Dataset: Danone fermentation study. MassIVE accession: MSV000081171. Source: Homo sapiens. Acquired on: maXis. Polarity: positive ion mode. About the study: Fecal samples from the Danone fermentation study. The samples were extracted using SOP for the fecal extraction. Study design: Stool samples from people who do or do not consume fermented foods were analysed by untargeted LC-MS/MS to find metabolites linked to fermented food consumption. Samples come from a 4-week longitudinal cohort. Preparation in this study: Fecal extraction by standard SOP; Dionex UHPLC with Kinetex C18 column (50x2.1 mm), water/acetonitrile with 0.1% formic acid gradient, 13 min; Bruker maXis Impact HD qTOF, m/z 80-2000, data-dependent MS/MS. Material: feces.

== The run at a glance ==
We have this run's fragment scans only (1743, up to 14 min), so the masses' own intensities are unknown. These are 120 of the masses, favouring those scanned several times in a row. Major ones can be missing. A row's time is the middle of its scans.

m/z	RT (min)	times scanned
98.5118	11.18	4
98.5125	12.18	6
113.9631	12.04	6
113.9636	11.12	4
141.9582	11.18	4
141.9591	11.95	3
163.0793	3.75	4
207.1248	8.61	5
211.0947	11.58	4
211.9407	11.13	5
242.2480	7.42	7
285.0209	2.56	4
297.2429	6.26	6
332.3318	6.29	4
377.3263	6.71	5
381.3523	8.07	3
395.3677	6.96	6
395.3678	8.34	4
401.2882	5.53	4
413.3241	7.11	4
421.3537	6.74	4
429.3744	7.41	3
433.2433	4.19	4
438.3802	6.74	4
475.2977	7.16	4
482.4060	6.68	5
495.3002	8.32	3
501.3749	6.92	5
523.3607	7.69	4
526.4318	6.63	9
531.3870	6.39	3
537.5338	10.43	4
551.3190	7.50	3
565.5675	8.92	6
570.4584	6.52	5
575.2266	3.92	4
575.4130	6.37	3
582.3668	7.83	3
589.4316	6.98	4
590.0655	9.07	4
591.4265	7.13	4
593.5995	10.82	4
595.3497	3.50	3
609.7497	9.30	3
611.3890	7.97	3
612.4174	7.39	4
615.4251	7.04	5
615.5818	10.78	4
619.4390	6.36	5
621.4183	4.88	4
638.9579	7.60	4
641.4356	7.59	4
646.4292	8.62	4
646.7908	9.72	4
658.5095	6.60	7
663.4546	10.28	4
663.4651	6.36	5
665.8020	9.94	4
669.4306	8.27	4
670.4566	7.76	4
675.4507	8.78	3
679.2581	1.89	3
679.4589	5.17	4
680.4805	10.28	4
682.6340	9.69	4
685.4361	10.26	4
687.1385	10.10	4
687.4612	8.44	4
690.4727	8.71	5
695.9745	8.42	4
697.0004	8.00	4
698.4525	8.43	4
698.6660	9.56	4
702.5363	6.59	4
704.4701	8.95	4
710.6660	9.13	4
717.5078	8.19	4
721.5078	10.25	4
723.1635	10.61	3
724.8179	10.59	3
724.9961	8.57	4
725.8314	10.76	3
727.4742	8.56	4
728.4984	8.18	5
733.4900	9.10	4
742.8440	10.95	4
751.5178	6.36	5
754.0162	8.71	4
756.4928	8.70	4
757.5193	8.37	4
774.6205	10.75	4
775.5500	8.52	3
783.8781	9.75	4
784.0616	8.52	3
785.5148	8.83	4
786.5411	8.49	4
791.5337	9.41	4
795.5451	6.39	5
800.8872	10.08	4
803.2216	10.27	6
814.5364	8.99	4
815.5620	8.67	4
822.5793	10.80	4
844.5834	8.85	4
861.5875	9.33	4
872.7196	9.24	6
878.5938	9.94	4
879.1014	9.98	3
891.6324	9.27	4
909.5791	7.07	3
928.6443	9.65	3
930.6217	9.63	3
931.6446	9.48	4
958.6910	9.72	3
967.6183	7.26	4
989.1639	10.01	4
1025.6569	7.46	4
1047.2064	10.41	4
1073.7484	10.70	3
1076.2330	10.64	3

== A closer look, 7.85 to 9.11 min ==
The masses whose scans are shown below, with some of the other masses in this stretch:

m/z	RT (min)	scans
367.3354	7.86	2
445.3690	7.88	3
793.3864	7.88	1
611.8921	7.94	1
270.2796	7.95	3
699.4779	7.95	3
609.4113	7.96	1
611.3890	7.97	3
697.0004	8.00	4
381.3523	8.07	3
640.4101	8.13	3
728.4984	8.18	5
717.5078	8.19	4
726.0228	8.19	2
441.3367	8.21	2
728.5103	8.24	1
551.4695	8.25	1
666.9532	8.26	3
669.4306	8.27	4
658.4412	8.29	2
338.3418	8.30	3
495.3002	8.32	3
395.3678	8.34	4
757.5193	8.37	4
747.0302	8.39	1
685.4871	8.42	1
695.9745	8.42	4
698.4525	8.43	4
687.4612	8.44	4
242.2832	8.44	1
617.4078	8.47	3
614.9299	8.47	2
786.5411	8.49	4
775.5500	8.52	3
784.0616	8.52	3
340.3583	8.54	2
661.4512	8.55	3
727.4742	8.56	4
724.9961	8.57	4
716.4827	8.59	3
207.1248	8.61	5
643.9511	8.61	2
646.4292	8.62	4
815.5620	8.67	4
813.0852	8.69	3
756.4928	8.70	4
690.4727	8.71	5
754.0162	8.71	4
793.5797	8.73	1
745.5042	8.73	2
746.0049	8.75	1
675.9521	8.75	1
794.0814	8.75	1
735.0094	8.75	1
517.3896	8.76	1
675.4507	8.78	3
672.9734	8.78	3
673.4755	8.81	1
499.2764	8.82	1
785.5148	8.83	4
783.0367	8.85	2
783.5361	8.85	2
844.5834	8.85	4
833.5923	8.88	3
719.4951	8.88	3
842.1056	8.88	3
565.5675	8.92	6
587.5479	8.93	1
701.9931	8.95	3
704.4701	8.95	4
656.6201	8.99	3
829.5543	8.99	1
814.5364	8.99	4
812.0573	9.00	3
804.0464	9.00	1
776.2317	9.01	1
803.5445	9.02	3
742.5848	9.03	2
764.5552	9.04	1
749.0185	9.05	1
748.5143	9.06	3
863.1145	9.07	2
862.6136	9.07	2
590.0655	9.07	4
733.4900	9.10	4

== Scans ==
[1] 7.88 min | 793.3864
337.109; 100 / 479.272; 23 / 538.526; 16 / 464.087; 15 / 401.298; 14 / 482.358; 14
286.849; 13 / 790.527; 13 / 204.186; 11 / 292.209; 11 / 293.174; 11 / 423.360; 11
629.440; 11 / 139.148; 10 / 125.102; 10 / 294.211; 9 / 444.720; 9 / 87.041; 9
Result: Fragments with one fitting formula: 139.148 C10H19+.

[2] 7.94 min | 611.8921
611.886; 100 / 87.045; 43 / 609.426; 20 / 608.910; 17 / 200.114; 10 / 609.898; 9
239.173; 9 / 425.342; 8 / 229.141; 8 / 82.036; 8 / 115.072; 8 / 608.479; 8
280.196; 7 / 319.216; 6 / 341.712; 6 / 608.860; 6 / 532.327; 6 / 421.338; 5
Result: Fragments with one fitting formula: 87.045 C4H7O2+.

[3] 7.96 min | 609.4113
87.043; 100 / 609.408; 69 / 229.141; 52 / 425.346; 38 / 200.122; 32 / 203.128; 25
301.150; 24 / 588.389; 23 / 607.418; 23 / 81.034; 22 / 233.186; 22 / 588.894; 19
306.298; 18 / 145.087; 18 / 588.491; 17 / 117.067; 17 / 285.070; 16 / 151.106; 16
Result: Fragments with one fitting formula: 87.043 C4H7O2+, 81.034 C5H5O+.

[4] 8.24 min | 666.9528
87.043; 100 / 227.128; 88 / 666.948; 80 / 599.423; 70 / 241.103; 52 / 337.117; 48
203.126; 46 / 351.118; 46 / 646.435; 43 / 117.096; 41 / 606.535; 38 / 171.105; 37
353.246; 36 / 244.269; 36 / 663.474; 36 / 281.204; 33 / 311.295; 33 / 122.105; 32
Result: Fragments with one fitting formula: 87.043 C4H7O2+.

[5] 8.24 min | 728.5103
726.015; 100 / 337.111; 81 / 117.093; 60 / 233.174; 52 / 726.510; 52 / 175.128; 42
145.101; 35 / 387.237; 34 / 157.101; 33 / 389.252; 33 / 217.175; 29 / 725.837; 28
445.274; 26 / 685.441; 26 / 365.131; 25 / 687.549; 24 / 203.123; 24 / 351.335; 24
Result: Fragments with one fitting formula: 157.101 C12H13+, 145.101 C11H13+.

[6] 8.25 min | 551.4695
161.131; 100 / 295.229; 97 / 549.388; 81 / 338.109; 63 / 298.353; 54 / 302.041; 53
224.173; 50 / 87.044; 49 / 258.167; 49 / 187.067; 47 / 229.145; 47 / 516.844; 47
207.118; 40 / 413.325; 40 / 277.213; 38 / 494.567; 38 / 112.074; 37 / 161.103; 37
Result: Best ion formula, uncertain: C34H63O5+. This scan alone may not settle the call.

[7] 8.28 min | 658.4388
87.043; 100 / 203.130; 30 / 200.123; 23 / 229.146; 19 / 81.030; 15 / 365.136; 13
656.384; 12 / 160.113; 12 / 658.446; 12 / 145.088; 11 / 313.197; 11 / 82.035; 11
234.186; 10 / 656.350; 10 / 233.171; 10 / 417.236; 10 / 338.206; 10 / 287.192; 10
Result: No confident match or formula.

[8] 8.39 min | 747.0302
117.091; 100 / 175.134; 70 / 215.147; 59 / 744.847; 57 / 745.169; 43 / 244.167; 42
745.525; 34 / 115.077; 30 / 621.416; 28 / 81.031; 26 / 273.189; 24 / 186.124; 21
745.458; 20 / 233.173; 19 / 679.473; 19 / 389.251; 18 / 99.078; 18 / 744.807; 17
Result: Fragments with one fitting formula: 117.091 C6H13O2+.

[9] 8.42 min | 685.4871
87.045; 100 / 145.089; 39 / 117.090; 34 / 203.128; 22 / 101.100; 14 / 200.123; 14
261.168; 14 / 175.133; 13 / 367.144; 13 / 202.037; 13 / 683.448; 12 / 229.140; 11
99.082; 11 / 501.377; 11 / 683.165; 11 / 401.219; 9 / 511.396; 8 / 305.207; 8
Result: Fragments with one fitting formula: 87.045 C4H7O2+.

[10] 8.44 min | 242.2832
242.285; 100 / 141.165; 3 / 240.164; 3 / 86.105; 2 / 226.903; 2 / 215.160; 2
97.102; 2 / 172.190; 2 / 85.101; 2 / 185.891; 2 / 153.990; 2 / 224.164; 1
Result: Best ion formula, uncertain: C16H36N+. This scan alone may not settle the call.

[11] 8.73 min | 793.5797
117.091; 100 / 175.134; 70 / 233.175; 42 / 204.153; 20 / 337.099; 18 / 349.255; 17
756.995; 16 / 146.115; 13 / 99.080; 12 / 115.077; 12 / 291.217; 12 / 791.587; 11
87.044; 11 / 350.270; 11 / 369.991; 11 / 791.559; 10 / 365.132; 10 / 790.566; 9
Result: Fragments with one fitting formula: 99.080 C6H11O+, 87.044 C4H7O2+.

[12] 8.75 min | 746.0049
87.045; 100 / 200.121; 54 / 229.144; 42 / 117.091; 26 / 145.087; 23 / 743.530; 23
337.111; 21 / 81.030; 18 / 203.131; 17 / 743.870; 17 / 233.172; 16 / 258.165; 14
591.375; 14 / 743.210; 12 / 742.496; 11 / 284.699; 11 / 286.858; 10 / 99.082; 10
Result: Fragments with one fitting formula: 117.091 C6H13O2+, 87.045 C4H7O2+.

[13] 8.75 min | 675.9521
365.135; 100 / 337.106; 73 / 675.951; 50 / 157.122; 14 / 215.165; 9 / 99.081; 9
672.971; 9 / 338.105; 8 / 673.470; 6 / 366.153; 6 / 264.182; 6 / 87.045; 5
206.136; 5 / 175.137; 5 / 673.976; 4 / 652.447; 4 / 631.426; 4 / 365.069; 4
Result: Fragments with one fitting formula: 157.122 C9H17O2+, 99.081 C6H11O+.

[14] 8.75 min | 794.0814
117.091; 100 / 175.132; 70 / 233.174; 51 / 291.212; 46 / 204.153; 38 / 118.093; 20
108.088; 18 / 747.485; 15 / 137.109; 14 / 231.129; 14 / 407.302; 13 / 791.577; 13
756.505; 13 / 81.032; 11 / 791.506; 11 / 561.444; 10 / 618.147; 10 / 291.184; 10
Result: Fragments with one fitting formula: 117.091 C6H13O2+.

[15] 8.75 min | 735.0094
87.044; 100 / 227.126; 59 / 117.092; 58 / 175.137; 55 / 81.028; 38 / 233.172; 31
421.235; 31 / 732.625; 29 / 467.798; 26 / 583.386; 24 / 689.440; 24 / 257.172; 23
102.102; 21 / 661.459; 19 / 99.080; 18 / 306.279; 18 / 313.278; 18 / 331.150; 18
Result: Fragments with one fitting formula: 102.102 C4H12N3+, 87.044 C4H7O2+.

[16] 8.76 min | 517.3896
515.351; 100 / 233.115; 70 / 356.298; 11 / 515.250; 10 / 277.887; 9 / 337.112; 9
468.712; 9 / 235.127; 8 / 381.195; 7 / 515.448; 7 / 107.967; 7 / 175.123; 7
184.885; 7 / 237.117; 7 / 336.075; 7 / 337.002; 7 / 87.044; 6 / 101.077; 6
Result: Best ion formula, uncertain: C30H54NaO5+. This scan alone may not settle the call.

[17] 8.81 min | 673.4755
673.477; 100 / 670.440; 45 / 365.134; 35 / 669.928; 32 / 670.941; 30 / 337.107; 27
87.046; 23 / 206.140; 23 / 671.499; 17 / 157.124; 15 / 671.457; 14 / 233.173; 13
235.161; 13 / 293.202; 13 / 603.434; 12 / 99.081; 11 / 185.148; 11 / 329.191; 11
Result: Fragments with one fitting formula: 99.081 C6H11O+.

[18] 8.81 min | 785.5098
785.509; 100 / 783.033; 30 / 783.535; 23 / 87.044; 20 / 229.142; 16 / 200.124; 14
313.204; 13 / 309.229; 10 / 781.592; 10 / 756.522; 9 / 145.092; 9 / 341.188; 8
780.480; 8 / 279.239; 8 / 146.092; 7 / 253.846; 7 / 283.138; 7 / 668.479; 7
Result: Fragments with one fitting formula: 146.092 C5H12N3O2+, 87.044 C4H7O2+.

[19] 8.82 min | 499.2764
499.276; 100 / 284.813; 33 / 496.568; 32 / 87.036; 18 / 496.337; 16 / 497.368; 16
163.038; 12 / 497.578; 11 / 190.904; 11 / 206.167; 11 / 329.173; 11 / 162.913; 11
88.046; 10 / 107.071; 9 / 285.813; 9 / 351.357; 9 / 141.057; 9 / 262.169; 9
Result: Fragments with one fitting formula: 107.071 C4H11O3+.

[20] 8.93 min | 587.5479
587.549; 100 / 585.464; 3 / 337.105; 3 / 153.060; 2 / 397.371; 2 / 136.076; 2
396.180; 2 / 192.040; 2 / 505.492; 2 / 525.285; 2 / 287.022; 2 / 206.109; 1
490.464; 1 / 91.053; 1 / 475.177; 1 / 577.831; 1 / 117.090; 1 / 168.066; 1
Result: Best ion formula, uncertain: C36H72N2NaO2+. This ion alone may not settle the call.

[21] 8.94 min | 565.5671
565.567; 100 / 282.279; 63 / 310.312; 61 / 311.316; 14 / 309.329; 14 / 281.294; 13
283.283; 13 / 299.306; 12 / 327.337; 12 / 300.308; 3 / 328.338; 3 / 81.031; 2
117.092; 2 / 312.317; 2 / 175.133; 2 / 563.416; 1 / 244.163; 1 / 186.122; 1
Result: Likely N-[2-(hexadecanoylamino)ethyl]octadecanamide, CCCCCCCCCCCCCCCCCC(=O)NCCNC(=O)CCCCCCCCCCCCCCC or a close isomer (C36H72N2O2, [M+H]+).
Fragment ions: 565.567 C36H73N2O2+ (precursor); 327.337 C20H43N2O+; 310.312 C20H40NO+; 299.306 C18H39N2O+; 282.279 C18H36NO+; 281.294 C18H37N2+

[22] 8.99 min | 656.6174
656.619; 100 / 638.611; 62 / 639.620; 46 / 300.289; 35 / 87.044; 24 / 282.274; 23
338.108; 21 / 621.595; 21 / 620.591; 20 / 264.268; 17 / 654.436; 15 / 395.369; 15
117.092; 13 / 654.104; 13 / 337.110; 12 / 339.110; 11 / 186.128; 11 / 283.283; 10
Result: A weak lead: Cer 40:0;O4, C40H81NO5, [M+H]+.

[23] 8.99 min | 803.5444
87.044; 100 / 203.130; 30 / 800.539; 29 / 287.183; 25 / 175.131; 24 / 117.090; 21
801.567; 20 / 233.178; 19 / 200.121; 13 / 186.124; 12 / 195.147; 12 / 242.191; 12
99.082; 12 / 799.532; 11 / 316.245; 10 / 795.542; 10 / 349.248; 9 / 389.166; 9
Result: Best ion formula, uncertain: C48H76NaO8+. This scan alone may not settle the call.

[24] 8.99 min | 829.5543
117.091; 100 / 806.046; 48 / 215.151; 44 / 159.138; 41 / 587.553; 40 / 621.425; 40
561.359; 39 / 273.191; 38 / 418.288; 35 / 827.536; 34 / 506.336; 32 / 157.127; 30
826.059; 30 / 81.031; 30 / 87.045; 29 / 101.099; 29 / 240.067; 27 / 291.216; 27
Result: Fragments with one fitting formula: 117.091 C6H13O2+, 87.045 C4H7O2+.

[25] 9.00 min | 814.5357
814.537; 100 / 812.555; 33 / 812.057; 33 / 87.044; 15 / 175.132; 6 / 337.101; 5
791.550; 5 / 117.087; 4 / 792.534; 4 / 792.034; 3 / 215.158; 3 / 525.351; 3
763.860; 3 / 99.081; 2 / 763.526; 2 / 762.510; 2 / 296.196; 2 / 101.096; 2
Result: Fragments with one fitting formula: 99.081 C6H11O+, 87.044 C4H7O2+.

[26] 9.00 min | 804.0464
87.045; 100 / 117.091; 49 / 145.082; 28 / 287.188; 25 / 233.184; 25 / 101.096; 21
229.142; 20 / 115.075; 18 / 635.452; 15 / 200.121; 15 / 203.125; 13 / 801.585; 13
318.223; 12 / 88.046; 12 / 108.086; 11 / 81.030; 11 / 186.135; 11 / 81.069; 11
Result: Fragments with one fitting formula: 117.091 C6H13O2+, 101.096 C6H13O+, 87.045 C4H7O2+.

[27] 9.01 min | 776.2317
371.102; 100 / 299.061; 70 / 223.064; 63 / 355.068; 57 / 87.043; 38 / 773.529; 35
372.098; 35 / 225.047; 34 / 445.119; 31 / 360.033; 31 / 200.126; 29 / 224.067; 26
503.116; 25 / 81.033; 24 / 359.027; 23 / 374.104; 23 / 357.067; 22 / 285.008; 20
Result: Likely siloxane background ion. This scan alone may not settle the call.

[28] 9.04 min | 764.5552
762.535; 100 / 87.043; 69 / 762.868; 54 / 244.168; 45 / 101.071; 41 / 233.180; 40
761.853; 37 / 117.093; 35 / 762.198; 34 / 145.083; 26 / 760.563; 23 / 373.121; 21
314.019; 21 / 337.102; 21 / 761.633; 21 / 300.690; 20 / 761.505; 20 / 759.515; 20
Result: Best ion formula, uncertain: C42H80NNaO7P+. This ion alone may not settle the call.

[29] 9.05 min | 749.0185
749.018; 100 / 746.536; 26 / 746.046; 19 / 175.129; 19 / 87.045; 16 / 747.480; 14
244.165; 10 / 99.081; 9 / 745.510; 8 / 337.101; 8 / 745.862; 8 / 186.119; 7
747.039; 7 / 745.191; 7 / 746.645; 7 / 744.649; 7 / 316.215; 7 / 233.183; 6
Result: Fragments with one fitting formula: 99.081 C6H11O+, 87.045 C4H7O2+.

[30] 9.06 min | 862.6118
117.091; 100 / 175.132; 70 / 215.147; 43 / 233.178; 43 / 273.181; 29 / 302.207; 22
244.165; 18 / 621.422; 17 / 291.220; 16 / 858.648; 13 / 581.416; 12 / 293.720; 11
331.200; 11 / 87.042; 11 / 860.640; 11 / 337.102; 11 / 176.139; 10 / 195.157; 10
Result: Fragments with one fitting formula: 117.091 C6H13O2+.

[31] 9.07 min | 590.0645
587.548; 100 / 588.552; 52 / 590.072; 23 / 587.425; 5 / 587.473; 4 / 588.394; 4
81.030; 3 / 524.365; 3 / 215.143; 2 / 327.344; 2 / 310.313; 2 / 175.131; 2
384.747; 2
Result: Likely inorganic or metal-containing ion. This scan alone may not settle the call.

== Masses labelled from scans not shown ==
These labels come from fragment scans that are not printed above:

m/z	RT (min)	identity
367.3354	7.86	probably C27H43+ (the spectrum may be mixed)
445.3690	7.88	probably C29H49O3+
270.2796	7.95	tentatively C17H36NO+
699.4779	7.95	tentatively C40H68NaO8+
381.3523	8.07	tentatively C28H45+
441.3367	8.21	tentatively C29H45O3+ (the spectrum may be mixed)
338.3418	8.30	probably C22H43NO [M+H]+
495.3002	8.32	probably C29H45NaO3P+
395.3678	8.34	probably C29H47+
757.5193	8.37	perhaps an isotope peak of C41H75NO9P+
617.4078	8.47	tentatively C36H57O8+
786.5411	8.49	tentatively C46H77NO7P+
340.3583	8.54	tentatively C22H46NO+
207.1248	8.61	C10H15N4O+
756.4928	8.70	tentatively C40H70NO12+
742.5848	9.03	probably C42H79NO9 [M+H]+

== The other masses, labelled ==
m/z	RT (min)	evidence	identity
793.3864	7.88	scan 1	unknown
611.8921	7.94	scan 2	unknown
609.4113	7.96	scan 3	unknown
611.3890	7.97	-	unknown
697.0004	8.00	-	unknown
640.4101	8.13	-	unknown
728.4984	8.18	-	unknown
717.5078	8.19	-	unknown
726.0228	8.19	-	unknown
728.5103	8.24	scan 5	unknown
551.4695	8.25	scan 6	tentatively C34H63O5+
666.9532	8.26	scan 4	unknown
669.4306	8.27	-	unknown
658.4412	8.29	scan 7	unknown
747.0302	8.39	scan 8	unknown
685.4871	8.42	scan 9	unknown
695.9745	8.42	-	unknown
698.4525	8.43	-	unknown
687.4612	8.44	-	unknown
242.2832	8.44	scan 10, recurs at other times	tentatively C16H36N+ (perhaps background, or a peak's tail)
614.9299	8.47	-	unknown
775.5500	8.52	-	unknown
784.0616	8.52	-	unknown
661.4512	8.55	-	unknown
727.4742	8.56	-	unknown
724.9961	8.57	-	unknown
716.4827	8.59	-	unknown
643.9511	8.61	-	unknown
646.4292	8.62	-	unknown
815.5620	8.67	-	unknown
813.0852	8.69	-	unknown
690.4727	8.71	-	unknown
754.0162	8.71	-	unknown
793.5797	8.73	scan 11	unknown
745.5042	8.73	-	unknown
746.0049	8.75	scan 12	unknown
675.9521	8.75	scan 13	unknown
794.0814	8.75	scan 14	unknown
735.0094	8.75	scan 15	unknown
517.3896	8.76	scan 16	tentatively C30H54NaO5+
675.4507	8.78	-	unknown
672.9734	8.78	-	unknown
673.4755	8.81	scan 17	unknown
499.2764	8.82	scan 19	unknown
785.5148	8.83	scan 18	unknown
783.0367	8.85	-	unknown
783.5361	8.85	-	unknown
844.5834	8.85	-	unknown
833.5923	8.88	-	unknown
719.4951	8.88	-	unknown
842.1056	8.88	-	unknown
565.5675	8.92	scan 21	likely N-[2-(hexadecanoylamino)ethyl]octadecanamide or an isomer, C36H72N2O2 [M+H]+, usually a lab contaminant
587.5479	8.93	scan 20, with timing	probably [M+Na]+ of the molecule that gives 565.5675 (likely N-[2-(hexadecanoylamino)ethyl]octadecanamide or an isomer), usually a lab contaminant
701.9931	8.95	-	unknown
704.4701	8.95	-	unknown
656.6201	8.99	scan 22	tentatively Cer 40:0;O4, C40H81NO5 [M+H]+
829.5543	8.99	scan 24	unknown
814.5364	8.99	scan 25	unknown
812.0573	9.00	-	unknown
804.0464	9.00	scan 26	unknown
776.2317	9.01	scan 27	probably a siloxane background ion
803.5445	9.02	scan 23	tentatively C48H76NaO8+
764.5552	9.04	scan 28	tentatively C42H80NNaO7P+
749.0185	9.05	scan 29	unknown
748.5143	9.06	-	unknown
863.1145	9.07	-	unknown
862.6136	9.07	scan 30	unknown
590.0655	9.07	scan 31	probably an inorganic or metal-containing ion
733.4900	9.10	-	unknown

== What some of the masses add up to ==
- At 8.92 min, 2 masses probably come from one molecule, likely N-[2-(hexadecanoylamino)ethyl]octadecanamide or an isomer (C36H72N2O2), usually a lab contaminant: 565.5675 [M+H]+ and 587.5479 [M+Na]+.